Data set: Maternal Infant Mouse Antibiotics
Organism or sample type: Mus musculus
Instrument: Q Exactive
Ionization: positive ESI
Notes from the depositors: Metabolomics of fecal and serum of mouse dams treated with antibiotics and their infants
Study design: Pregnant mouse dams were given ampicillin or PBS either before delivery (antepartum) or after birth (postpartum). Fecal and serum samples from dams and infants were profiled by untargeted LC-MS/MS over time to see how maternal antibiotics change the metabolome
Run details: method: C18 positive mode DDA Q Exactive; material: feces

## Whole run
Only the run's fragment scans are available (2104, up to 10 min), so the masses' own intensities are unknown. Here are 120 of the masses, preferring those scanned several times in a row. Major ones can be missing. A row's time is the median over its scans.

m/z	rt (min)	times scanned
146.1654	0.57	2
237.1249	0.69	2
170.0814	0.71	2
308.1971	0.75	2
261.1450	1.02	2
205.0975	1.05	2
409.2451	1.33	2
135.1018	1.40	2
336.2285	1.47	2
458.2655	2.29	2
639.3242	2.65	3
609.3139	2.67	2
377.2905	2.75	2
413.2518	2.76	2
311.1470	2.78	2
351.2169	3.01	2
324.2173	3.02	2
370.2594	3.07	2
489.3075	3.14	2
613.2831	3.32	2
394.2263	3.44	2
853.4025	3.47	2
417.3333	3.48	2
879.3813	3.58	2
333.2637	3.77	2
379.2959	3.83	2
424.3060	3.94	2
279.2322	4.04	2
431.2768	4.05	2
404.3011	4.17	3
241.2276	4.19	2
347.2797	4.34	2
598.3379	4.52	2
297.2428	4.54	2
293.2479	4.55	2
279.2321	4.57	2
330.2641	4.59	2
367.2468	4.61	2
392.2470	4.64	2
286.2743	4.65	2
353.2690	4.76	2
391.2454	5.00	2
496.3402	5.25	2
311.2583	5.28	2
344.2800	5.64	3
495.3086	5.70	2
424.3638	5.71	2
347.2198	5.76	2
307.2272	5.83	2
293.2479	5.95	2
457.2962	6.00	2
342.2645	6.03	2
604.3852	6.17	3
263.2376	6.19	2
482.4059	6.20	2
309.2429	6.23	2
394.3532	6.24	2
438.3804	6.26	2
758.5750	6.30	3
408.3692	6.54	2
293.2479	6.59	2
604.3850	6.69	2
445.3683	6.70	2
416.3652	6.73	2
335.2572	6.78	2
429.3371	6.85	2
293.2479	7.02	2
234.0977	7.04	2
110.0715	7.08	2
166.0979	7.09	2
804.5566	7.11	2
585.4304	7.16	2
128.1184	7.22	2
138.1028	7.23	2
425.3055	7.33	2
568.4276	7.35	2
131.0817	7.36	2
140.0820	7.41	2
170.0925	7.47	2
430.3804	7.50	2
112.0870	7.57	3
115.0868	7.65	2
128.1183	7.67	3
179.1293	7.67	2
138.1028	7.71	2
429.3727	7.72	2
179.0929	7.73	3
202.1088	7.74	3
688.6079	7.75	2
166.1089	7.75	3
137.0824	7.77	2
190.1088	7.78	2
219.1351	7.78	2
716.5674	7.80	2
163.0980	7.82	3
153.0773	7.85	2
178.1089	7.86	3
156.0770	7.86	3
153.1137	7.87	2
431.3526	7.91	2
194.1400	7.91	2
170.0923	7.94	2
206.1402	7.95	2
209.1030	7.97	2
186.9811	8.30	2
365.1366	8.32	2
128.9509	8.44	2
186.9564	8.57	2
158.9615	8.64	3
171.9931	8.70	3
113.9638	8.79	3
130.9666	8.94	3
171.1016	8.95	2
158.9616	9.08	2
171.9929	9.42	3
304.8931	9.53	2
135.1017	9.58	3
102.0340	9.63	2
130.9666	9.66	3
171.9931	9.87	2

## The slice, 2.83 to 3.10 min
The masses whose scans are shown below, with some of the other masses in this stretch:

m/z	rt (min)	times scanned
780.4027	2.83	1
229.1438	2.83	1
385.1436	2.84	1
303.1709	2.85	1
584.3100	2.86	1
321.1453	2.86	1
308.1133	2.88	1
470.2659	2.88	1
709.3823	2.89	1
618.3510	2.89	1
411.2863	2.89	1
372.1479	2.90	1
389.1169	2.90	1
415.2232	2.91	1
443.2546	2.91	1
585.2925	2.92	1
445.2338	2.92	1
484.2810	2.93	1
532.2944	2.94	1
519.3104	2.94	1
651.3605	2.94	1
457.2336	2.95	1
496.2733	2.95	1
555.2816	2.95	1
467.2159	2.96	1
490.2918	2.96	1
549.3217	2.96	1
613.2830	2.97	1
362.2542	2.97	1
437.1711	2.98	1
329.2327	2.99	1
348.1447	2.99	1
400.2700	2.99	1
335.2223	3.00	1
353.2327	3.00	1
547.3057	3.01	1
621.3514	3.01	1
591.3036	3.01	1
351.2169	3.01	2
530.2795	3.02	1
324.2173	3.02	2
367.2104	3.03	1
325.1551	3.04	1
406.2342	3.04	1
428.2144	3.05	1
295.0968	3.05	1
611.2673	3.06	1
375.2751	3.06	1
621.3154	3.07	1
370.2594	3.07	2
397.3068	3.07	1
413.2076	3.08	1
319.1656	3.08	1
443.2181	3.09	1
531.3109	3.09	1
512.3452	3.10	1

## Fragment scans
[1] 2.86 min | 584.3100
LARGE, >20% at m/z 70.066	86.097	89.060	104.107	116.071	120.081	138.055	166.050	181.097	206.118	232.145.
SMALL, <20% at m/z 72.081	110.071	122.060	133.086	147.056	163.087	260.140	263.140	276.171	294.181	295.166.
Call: Small ions: 138.055 C7H8NO2+, 133.086 C6H13O3+, 122.060 C7H8NO+, 120.081 C8H10N+, 116.071 C5H10NO2+, 110.071 C5H8N3+, 104.107 C5H14NO+, 89.060 C4H9O2+, 86.097 C5H12N+, 72.081 C4H10N+, 70.066 C4H8N+. Often a marker: 120.081 (phenylalanine immonium), 104.107 (choline), 89.060 (polyethylene glycol unit); isomers are possible. No formula scored well. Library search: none.

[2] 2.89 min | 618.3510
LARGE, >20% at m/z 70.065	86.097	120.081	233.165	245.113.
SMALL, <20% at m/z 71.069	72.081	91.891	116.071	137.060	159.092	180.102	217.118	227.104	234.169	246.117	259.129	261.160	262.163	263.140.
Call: The ion is C31H48N5O8+. Class: Polypeptides.
Assigned peaks: m/z 261.160 C15H21N2O2+; m/z 259.129 C11H19N2O5+; m/z 245.113 C10H17N2O5+; m/z 233.165 C14H21N2O+; m/z 217.118 C9H17N2O4+; m/z 120.081 C8H10N+; m/z 116.071 C5H10NO2+; m/z 86.097 C5H12N+; m/z 72.081 C4H10N+; m/z 70.065 C4H8N+

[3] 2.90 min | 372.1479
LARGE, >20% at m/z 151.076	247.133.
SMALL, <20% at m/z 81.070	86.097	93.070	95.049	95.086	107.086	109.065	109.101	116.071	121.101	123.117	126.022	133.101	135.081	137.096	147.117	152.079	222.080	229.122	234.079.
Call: C17H26NO6S+; most likely C17H25NO6S as [M+H]+. No structure assigned.
Structure candidates for C17H25NO6S [M+H]+, most likely first: Cc1c(O)cc2c(c1C)OC(C)(CCC(=O)NCCS(=O)(=O)O)CC2 (in silico) 0.18; none of these 0.82
Assigned peaks: m/z 247.133 C15H19O3+ loss of C2H7NO3S; m/z 234.079 C9H16NO4S+ loss of C8H10O2; m/z 229.122 C15H17O2+; m/z 222.080 C8H16NO4S+ loss of C9H10O2; m/z 151.076 C9H11O2+; m/z 147.117 C11H15+; m/z 137.096 C9H13O+; m/z 135.081 C9H11O+; m/z 133.101 C10H13+; m/z 126.022 C2H8NO3S+; m/z 123.117 C9H15+; m/z 121.101 C9H13+; m/z 116.071 C5H10NO2+; m/z 109.101 C8H13+; m/z 109.065 C7H9O+; m/z 107.086 C8H11+; m/z 95.086 C7H11+; m/z 95.049 C6H7O+; m/z 93.070 C7H9+; m/z 86.097 C5H12N+; m/z 81.070 C6H9+

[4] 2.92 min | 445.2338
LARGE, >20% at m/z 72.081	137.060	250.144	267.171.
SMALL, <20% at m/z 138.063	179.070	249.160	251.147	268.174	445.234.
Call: [M+H]+ of C24H32N2O6; best candidate, uncertain: JBIR-94, COc1cc(CCC(=O)NCCCCNC(=O)CCc2ccc(O)c(OC)c2)ccc1O. Class: Phenols.
Structure candidates for C24H32N2O6 [M+H]+, most likely first: JBIR-94, COc1cc(CCC(=O)NCCCCNC(=O)CCc2ccc(O)c(OC)c2)ccc1O 0.70; none of these 0.30
Assigned peaks: m/z 445.234 C24H33N2O6+ (precursor); m/z 267.171 C14H23N2O3+ loss of C10H10O3; m/z 250.144 C14H20NO3+ loss of C10H13NO3; m/z 249.160 C14H21N2O2+ loss of C10H12O4; m/z 179.070 C10H11O3+; m/z 137.060 C8H9O2+; m/z 72.081 C4H10N+

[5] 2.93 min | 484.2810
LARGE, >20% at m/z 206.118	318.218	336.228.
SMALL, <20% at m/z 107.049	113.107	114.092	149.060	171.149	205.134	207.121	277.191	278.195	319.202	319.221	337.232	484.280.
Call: [M+H]+ of C27H37N3O5; best candidate, uncertain: CC(=O)NCCCCN(CCCNC(=O)CCc1ccc(O)cc1)C(=O)CCc1ccc(O)cc1. Class: Phenols.
Structure candidates for C27H37N3O5 [M+H]+, most likely first: CC(=O)NCCCCN(CCCNC(=O)CCc1ccc(O)cc1)C(=O)CCc1ccc(O)cc1 0.66; none of these 0.34
Assigned peaks: m/z 484.280 C27H38N3O5+ (precursor); m/z 336.228 C18H30N3O3+ loss of C9H8O2; m/z 319.202 C18H27N2O3+ loss of C9H11NO2; m/z 318.218 C18H28N3O2+ loss of C9H10O3; m/z 277.191 C16H25N2O2+; m/z 206.118 C12H16NO2+; m/z 205.134 C12H17N2O+; m/z 171.149 C9H19N2O+; m/z 149.060 C9H9O2+; m/z 114.092 C6H12NO+; m/z 113.107 C6H13N2+; m/z 107.049 C7H7O+

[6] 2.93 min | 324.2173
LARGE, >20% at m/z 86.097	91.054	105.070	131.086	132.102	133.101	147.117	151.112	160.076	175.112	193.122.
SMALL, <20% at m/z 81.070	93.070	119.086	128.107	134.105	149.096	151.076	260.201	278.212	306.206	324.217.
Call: Likely JA-L-Ile, CCC=CCC1C(=O)CCC1CC(=O)NC(C(=O)O)C(C)CC or a close isomer (C18H29NO4, [M+H]+). Class: Carboxylic acids and derivatives.
Structure candidates for C18H29NO4 [M+H]+, most likely first: JA-L-Ile, CCC=CCC1C(=O)CCC1CC(=O)NC(C(=O)O)C(C)CC 0.44; CCC=CCC1C(=O)CCC1CC(=O)NC(CC(C)C)C(=O)O 0.19; none of these 0.37
Assigned peaks: m/z 324.217 C18H30NO4+ (precursor); m/z 306.206 C18H28NO3+ loss of H2O; m/z 278.212 C17H28NO2+ loss of CH2O2; m/z 260.201 C17H26NO+ loss of CH2O2 + H2O; m/z 193.122 C12H17O2+ loss of C6H13NO2; m/z 175.112 C12H15O+ loss of C6H15NO3; m/z 160.076 C10H10NO+; m/z 151.112 C10H15O+ loss of C8H15NO3; m/z 151.076 C9H11O2+ loss of C9H19NO2; m/z 149.096 C10H13O+ loss of C8H17NO3; m/z 147.117 C11H15+ loss of C7H15NO4; m/z 133.101 C10H13+ loss of C8H17NO4; m/z 132.102 C6H14NO2+ loss of C12H16O2; m/z 131.086 C10H11+ loss of C8H19NO4; m/z 128.107 C7H14NO+ loss of C11H16O3; m/z 119.086 C9H11+; m/z 105.070 C8H9+; m/z 93.070 C7H9+; m/z 91.054 C7H7+; m/z 86.097 C5H12N+; m/z 81.070 C6H9+

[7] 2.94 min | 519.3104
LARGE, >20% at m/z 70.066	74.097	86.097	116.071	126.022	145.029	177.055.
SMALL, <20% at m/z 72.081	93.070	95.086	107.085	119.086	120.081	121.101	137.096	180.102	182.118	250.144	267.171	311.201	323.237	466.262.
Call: C25H47N2O7S+; most likely C25H43NO7S as [M+NH4]+. No structure assigned.
Structure candidates for C25H43NO7S [M+NH4]+, most likely first: CC(CC(=O)NCCS(=O)(=O)O)C1CCC2C3C(O)C(O)C4CC(O)CCC4(C)C3CCC12C (in silico) 0.12; CC(CC(=O)NCCS(=O)(=O)O)C1CCC2C3C(O)CC4CC(O)CCC4(C)C3CC(O)C12C 0.05; none of these 0.83
Assigned peaks: m/z 466.262 C25H40NO5S+ loss of 2 H2O + NH3; m/z 311.201 C13H31N2O4S+; m/z 267.171 C14H23N2O3+; m/z 250.144 C14H20NO3+; m/z 182.118 C10H16NO2+; m/z 180.102 C10H14NO2+; m/z 177.055 C10H9O3+; m/z 145.029 C9H5O2+; m/z 137.096 C9H13O+; m/z 126.022 C2H8NO3S+; m/z 121.101 C9H13+; m/z 120.081 C8H10N+; m/z 119.086 C9H11+; m/z 116.071 C5H10NO2+; m/z 107.085 C8H11+; m/z 95.086 C7H11+; m/z 93.070 C7H9+; m/z 86.097 C5H12N+; m/z 74.097 C4H12N+; m/z 72.081 C4H10N+; m/z 70.066 C4H8N+

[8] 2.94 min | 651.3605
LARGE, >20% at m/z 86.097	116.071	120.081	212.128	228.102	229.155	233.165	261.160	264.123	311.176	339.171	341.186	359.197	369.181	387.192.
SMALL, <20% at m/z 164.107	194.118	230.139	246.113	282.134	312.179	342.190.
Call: Ion formula probably C32H51N4O10+.
Assigned peaks: m/z 387.192 C21H27N2O5+; m/z 369.181 C21H25N2O4+; m/z 359.197 C20H27N2O4+; m/z 341.186 C20H25N2O3+; m/z 339.171 C20H23N2O3+; m/z 311.176 C19H23N2O2+; m/z 282.134 C14H20NO5+; m/z 264.123 C14H18NO4+; m/z 261.160 C15H21N2O2+; m/z 246.113 C14H16NO3+; m/z 233.165 C14H21N2O+; m/z 230.139 C11H20NO4+; m/z 229.155 C11H21N2O3+; m/z 228.102 C14H14NO2+; m/z 212.128 C11H18NO3+; m/z 194.118 C11H16NO2+; m/z 164.107 C10H14NO+; m/z 120.081 C8H10N+; m/z 116.071 C5H10NO2+; m/z 86.097 C5H12N+

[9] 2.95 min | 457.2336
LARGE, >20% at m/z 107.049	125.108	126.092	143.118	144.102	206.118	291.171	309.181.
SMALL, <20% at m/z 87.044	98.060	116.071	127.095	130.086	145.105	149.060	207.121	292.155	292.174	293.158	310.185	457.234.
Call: Ion formula probably C25H33N2O6+.
Structure candidates for C25H32N2O6 [M+H]+, most likely first: O=C(O)CCCN(CCCNC(=O)CCc1ccc(O)cc1)C(=O)CCc1ccc(O)cc1 (in silico) 0.12; none of these 0.88
Assigned peaks: m/z 457.234 C25H33N2O6+ (precursor); m/z 309.181 C16H25N2O4+ loss of C9H8O2; m/z 292.155 C16H22NO4+ loss of C9H11NO2; m/z 291.171 C16H23N2O3+ loss of C9H10O3; m/z 206.118 C12H16NO2+; m/z 149.060 C9H9O2+; m/z 144.102 C7H14NO2+; m/z 143.118 C7H15N2O+; m/z 130.086 C6H12NO2+; m/z 126.092 C7H12NO+; m/z 125.108 C7H13N2+; m/z 107.049 C7H7O+; m/z 98.060 C5H8NO+

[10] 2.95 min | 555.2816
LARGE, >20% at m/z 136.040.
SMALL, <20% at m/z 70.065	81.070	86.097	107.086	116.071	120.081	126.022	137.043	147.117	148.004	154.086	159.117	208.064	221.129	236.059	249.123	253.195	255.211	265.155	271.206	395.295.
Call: Small ions: 120.081 C8H10N+, 116.071 C5H10NO2+, 86.097 C5H12N+. No formula scored well. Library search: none.

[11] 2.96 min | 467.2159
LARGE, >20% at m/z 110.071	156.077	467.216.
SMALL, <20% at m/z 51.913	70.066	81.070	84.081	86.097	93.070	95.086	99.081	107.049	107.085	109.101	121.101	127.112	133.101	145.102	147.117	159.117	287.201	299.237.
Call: Appears at about the same time as scan 4, and together they fit one molecule, C24H32N2O6, as [M+H]+ there and [M+Na]+ here. So this ion is probably C24H32N2NaO6+.

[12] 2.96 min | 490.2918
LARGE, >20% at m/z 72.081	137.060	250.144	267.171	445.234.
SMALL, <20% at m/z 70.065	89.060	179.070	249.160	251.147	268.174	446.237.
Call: Ion formula probably C26H40N3O6+.
Assigned peaks: m/z 445.234 C24H33N2O6+ loss of C2H7N; m/z 267.171 C14H23N2O3+; m/z 250.144 C14H20NO3+; m/z 249.160 C14H21N2O2+; m/z 179.070 C10H11O3+; m/z 137.060 C8H9O2+; m/z 72.081 C4H10N+; m/z 70.065 C4H8N+

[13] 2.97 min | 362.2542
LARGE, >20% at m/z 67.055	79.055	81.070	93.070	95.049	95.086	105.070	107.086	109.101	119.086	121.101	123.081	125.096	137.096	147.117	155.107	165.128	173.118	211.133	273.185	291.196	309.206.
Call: C18H36NO6+; most likely C18H32O6 as [M+NH4]+. No structure assigned.
Structure candidates for C18H32O6 [M+NH4]+, most likely first: delta14-10-PhytoF, CCC(O)C=CC1OC(C(O)CCCCCCCC(=O)O)CC1O 0.13; delta14-9-PhytoF, CCC(O)C=CC(O)C1CC(O)C(CCCCCCCC(=O)O)O1 0.09; delta10-13-PhytoF, CCC1OC(C(O)C=CC(O)CCCCCCCC(=O)O)CC1O 0.04; FA 18:2+4O, CCC(O)C1CC(O)C(C=CC(O)CCCCCCCC(=O)O)O1 0.04; none of these 0.70
Assigned peaks: m/z 309.206 C18H29O4+ loss of 2 H2O + NH3; m/z 291.196 C18H27O3+; m/z 273.185 C18H25O2+; m/z 173.118 C9H17O3+ loss of C9H19NO3; m/z 165.128 C11H17O+; m/z 155.107 C9H15O2+; m/z 147.117 C11H15+; m/z 137.096 C9H13O+; m/z 125.096 C8H13O+; m/z 123.081 C8H11O+; m/z 121.101 C9H13+; m/z 119.086 C9H11+; m/z 109.101 C8H13+; m/z 107.086 C8H11+; m/z 105.070 C8H9+; m/z 95.086 C7H11+; m/z 95.049 C6H7O+; m/z 93.070 C7H9+; m/z 81.070 C6H9+; m/z 79.055 C6H7+; m/z 67.055 C5H7+

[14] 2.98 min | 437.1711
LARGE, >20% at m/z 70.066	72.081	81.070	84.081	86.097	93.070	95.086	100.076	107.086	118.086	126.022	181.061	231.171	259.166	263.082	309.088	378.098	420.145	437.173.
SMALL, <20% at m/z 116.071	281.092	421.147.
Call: Neutral losses: NH3 to 420.145, C3H9N to 378.098. Candidate ion formulas, none certain: C24H25N2O6+, score 0.80; C16H29N4O8S+, score 0.17. Assuming C24H25N2O6+: fragment formulas: 420.145 C24H22NO6+, 378.098 C21H16NO6+, 309.088 C17H13N2O4+, 281.092 C16H13N2O3+, 263.082 C16H11N2O2+, 181.061 C8H9N2O3+, 118.086 C5H12NO2+, 116.071 C5H10NO2+, 107.086 C8H11+, 100.076 C5H10NO+, 95.086 C7H11+, 93.070 C7H9+, 86.097 C5H12N+, 84.081 C5H10N+, 81.070 C6H9+, 72.081 C4H10N+, 70.066 C4H8N+. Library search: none.

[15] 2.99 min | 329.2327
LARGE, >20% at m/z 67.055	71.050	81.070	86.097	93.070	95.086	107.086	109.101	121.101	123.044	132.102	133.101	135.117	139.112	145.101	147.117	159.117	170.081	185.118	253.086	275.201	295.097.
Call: Neutral losses: 3 H2O to 275.201. Small ions: 139.112 C9H15O+, 135.117 C10H15+, 123.044 C7H7O2+, 121.101 C9H13+, 109.101 C8H13+, 107.086 C8H11+, 95.086 C7H11+, 93.070 C7H9+, 86.097 C5H12N+, 81.070 C6H9+, 71.050 C4H7O+, 67.055 C5H7+. Often a marker: 86.097 (leucine or isoleucine immonium); isomers are possible. No formula scored well. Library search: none.

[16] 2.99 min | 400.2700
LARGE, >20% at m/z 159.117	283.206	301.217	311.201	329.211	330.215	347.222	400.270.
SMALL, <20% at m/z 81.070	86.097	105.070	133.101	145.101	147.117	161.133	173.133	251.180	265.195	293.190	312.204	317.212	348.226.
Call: C21H38NO6+; most likely C21H34O6 as [M+NH4]+. No structure assigned. Class: Steroids and steroid derivatives.
Assigned peaks: m/z 400.270 C21H38NO6+ (precursor); m/z 347.222 C21H31O4+ loss of 2 H2O + NH3; m/z 329.211 C21H29O3+; m/z 317.212 C20H29O3+; m/z 311.201 C21H27O2+; m/z 301.217 C20H29O2+; m/z 283.206 C20H27O+; m/z 265.195 C20H25+; m/z 251.180 C19H23+; m/z 173.133 C13H17+; m/z 161.133 C12H17+; m/z 159.117 C12H15+; m/z 147.117 C11H15+; m/z 145.101 C11H13+; m/z 133.101 C10H13+; m/z 105.070 C8H9+; m/z 81.070 C6H9+

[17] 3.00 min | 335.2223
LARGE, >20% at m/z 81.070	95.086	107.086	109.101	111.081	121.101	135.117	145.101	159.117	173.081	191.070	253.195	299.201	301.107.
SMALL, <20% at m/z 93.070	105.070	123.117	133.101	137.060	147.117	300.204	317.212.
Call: The ion is C20H31O4+.
Assigned peaks: m/z 317.212 C20H29O3+ loss of H2O; m/z 299.201 C20H27O2+ loss of 2 H2O; m/z 253.195 C19H25+; m/z 191.070 C11H11O3+ loss of C9H20O; m/z 173.081 C8H13O4+ loss of C12H18; m/z 159.117 C12H15+ loss of C8H16O4; m/z 147.117 C11H15+ loss of C9H16O4; m/z 145.101 C11H13+ loss of C9H18O4; m/z 137.060 C8H9O2+ loss of C12H22O2; m/z 135.117 C10H15+; m/z 133.101 C10H13+; m/z 123.117 C9H15+; m/z 121.101 C9H13+; m/z 111.081 C7H11O+; m/z 109.101 C8H13+; m/z 107.086 C8H11+; m/z 105.070 C8H9+; m/z 95.086 C7H11+; m/z 93.070 C7H9+; m/z 81.070 C6H9+

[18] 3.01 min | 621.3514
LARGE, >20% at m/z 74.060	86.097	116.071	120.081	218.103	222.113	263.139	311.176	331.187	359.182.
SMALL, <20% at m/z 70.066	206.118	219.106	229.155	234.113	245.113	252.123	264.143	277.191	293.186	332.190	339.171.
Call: Small ions: 120.081 C8H10N+, 116.071 C5H10NO2+, 86.097 C5H12N+, 74.060 C3H8NO+, 70.066 C4H8N+. Often a marker: 120.081 (phenylalanine immonium), 86.097 (leucine or isoleucine immonium); isomers are possible. Candidate ion formulas, none certain: C34H50N2NaO7+, score 0.10. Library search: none.

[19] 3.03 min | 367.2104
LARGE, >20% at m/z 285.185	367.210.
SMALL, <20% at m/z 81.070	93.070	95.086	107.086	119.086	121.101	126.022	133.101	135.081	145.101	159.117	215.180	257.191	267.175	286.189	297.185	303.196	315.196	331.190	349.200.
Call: Comes out with scan 13, and the two masses fit one molecule, C18H32O6, as [M+NH4]+ there and [M+Na]+ here. Without that clue: Neutral losses: H2O to 349.200, 2 H2O to 331.190. Small ions: 159.117 C12H15+, 145.101 C11H13+, 135.081 C9H11O+, 133.101 C10H13+, 121.101 C9H13+, 119.086 C9H11+, 107.086 C8H11+, 95.086 C7H11+, 93.070 C7H9+, 81.070 C6H9+. No formula scored well. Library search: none.

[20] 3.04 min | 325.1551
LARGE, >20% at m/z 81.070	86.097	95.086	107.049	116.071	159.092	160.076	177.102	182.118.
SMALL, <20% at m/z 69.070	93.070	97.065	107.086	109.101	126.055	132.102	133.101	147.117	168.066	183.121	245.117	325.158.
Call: [M+H]+ of C19H20N2O3; best candidate, uncertain: O=C(CCc1ccc(O)cc1)NCCc1c[nH]c2ccc(O)cc12. Class: Indoles and derivatives.
Structure candidates for C19H20N2O3 [M+H]+, most likely first: O=C(CCc1ccc(O)cc1)NCCc1c[nH]c2ccc(O)cc12 0.54; none of these 0.46
Assigned peaks: m/z 325.158 C19H21N2O3+ (precursor); m/z 245.117 C15H17O3+ loss of C4H4N2; m/z 182.118 C10H16NO2+ loss of C9H5NO; m/z 177.102 C10H13N2O+ loss of C9H8O2; m/z 168.066 C8H10NO3+ loss of C11H11N; m/z 160.076 C10H10NO+ loss of C9H11NO2; m/z 159.092 C10H11N2+ loss of C9H10O3; m/z 147.117 C11H15+ loss of C8H6N2O3; m/z 133.101 C10H13+ loss of C9H8N2O3; m/z 132.102 C6H14NO2+ loss of C13H7NO; m/z 126.055 C6H8NO2+ loss of C13H13NO; m/z 116.071 C5H10NO2+; m/z 109.101 C8H13+; m/z 107.086 C8H11+; m/z 107.049 C7H7O+; m/z 97.065 C6H9O+; m/z 95.086 C7H11+; m/z 93.070 C7H9+; m/z 86.097 C5H12N+; m/z 81.070 C6H9+; m/z 69.070 C5H9+

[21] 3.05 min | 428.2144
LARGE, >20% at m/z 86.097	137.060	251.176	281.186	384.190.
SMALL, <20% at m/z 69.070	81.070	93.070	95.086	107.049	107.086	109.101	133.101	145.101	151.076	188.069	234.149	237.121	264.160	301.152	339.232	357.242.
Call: Ion formula probably C21H31N3NaO5+. Another ion of the same compound would help confirm this.
Assigned peaks: m/z 384.190 C19H27N3NaO4+ loss of C2H4O; m/z 301.152 C15H22N2NaO3+ loss of C6H9NO2; m/z 281.186 C15H25N2O3+ loss of C6H6NNaO2; m/z 264.160 C15H22NO3+ loss of C6H9N2NaO2; m/z 251.176 C14H23N2O2+ loss of C7H8NNaO3; m/z 237.121 C10H18N2NaO3+ loss of C11H13NO2; m/z 234.149 C14H20NO2+ loss of C7H11N2NaO3; m/z 188.069 C9H11NNaO2+; m/z 151.076 C9H11O2+; m/z 145.101 C11H13+; m/z 137.060 C8H9O2+; m/z 133.101 C10H13+; m/z 109.101 C8H13+; m/z 107.086 C8H11+; m/z 107.049 C7H7O+; m/z 95.086 C7H11+; m/z 93.070 C7H9+; m/z 86.097 C5H12N+; m/z 81.070 C6H9+; m/z 69.070 C5H9+

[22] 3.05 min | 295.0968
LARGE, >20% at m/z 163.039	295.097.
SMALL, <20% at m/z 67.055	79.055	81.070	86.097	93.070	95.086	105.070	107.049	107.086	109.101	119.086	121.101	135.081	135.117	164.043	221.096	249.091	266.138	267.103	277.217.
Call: The ion is C18H15O4+.
Assigned peaks: m/z 295.097 C18H15O4+ (precursor); m/z 267.103 C17H15O3+ loss of CO; m/z 249.091 C17H13O2+ loss of CH2O2; m/z 221.096 C16H13O+ loss of C2H2O3; m/z 163.039 C9H7O3+ loss of C9H8O; m/z 107.049 C7H7O+ loss of C11H8O3; m/z 105.070 C8H9+ loss of C10H6O4; m/z 93.070 C7H9+; m/z 81.070 C6H9+; m/z 79.055 C6H7+; m/z 67.055 C5H7+

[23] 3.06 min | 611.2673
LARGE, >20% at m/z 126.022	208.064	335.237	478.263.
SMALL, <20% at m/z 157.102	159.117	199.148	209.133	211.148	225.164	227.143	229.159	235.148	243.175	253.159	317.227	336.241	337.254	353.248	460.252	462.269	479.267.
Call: C26H47N2O10S2+; most likely C26H43NO10S2 as [M+NH4]+. No structure assigned.
Assigned peaks: m/z 337.254 C24H33O+; m/z 243.175 C17H23O+; m/z 229.159 C16H21O+; m/z 227.143 C16H19O+; m/z 225.164 C17H21+; m/z 211.148 C16H19+; m/z 208.064 C7H14NO4S+; m/z 199.148 C15H19+; m/z 159.117 C12H15+; m/z 157.102 C12H13+; m/z 126.022 C2H8NO3S+

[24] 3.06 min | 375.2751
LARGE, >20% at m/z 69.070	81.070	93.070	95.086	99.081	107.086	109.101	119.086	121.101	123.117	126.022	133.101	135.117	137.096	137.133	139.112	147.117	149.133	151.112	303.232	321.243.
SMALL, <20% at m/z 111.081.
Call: Neutral losses: 3 H2O to 321.243. Small ions: 151.112 C10H15O+, 149.133 C11H17+, 147.117 C11H15+, 139.112 C9H15O+, 137.133 C10H17+, 137.096 C9H13O+, 135.117 C10H15+, 133.101 C10H13+, 123.117 C9H15+, 121.101 C9H13+, 119.086 C9H11+, 111.081 C7H11O+, 109.101 C8H13+, 107.086 C8H11+, 99.081 C6H11O+, 95.086 C7H11+, 93.070 C7H9+, 81.070 C6H9+, 69.070 C5H9+. No formula scored well. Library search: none.

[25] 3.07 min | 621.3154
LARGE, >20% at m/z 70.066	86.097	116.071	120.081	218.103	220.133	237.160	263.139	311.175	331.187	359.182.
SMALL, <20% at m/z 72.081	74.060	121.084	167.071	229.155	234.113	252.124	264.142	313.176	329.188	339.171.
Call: C30H45N4O10+; most likely C30H44N4O10 as [M+H]+. No structure assigned.
Assigned peaks: m/z 359.182 C16H27N2O7+; m/z 339.171 C20H23N2O3+; m/z 331.187 C15H27N2O6+; m/z 329.188 C22H23N3+•; m/z 313.176 C15H25N2O5+; m/z 311.175 C19H23N2O2+; m/z 263.139 C14H19N2O3+; m/z 252.124 C13H18NO4+; m/z 237.160 C13H21N2O2+; m/z 234.113 C13H16NO3+; m/z 229.155 C11H21N2O3+; m/z 220.133 C13H18NO2+; m/z 218.103 C9H16NO5+; m/z 167.071 C9H11O3+; m/z 120.081 C8H10N+; m/z 116.071 C5H10NO2+; m/z 86.097 C5H12N+; m/z 74.060 C3H8NO+; m/z 72.081 C4H10N+; m/z 70.066 C4H8N+

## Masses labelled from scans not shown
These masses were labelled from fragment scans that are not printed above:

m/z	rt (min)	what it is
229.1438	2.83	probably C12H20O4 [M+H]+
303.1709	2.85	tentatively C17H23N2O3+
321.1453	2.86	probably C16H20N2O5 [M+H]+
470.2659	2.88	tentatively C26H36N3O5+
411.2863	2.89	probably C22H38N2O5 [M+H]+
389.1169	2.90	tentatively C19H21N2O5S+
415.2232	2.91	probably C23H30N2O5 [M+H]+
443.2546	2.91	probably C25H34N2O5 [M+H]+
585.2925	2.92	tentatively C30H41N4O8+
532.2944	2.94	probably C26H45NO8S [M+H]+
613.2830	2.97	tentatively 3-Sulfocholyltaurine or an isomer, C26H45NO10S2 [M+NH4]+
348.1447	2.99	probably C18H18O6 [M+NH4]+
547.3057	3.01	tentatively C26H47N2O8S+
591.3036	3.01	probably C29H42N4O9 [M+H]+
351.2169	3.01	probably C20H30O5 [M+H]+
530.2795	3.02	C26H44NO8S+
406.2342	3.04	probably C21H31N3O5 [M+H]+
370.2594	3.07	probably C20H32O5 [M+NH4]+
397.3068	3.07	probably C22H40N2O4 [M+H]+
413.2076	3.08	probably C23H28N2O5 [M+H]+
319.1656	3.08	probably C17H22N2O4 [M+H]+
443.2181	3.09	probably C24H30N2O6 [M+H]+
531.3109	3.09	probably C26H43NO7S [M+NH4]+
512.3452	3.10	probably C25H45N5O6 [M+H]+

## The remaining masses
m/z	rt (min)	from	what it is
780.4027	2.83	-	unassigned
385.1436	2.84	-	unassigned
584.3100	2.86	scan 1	unassigned
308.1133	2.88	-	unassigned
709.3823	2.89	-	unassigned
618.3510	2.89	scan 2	C31H48N5O8+
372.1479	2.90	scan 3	probably C17H25NO6S [M+H]+
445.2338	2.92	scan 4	tentatively JBIR-94, C24H32N2O6 [M+H]+
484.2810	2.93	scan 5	tentatively CC(=O)NCCCCN(CCCNC(=O)CCc1ccc(O)cc1)C(=O)CCc1ccc(O)cc1, C27H37N3O5 [M+H]+
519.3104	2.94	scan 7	probably C25H43NO7S [M+NH4]+
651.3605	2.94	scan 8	tentatively C32H51N4O10+
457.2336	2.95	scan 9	tentatively C25H33N2O6+
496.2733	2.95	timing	probably [M+H-2H2O]+ of the molecule that gives 532.2944 (C26H45NO8S)
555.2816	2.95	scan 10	unassigned
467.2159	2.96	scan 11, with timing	probably [M+Na]+ of the molecule that gives 445.2338 (tentatively JBIR-94)
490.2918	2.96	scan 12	tentatively C26H40N3O6+
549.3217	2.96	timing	probably [M+NH4]+ of the molecule that gives 532.2944 (C26H45NO8S)
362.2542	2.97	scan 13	probably C18H32O6 [M+NH4]+
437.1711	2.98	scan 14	unassigned
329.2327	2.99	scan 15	unassigned
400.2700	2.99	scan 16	probably C21H34O6 [M+NH4]+
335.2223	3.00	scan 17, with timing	probably [M+H-H2O]+ of the molecule that gives 370.2594 (C20H32O5)
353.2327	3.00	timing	probably [M+H]+ of the molecule that gives 370.2594 (C20H32O5)
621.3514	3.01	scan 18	unassigned
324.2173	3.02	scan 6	likely JA-L-Ile or an isomer, C18H29NO4 [M+H]+
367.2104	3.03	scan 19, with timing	probably [M+Na]+ of the molecule that gives 362.2542 (C18H32O6)
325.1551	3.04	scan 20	tentatively O=C(CCc1ccc(O)cc1)NCCc1c[nH]c2ccc(O)cc12, C19H20N2O3 [M+H]+
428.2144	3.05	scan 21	tentatively C21H31N3NaO5+
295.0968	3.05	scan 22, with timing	probably [M+H-2H2O]+ of the molecule that gives 348.1447 (C18H18O6)
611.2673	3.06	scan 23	probably C26H43NO10S2 [M+NH4]+
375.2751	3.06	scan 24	unassigned
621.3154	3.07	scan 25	probably C30H44N4O10 [M+H]+

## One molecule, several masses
- At 2.92 min, 2 masses probably come from one molecule, tentatively JBIR-94 (C24H32N2O6): 445.2338 [M+H]+ and 467.2159 [M+Na]+.
- At 2.94 min, 3 masses probably come from one molecule, C26H45NO8S: 532.2944 [M+H]+, 549.3217 [M+NH4]+ and 496.2733 [M+H-2H2O]+.
- At 2.97 min, 2 masses probably come from one molecule, C18H32O6: 362.2542 [M+NH4]+ and 367.2104 [M+Na]+.
- At 2.99 min, 2 masses probably come from one molecule, C18H18O6: 348.1447 [M+NH4]+ and 295.0968 [M+H-2H2O]+.
- At 3.07 min, 3 masses probably come from one molecule, C20H32O5: 370.2594 [M+NH4]+, 353.2327 [M+H]+ and 335.2223 [M+H-H2O]+.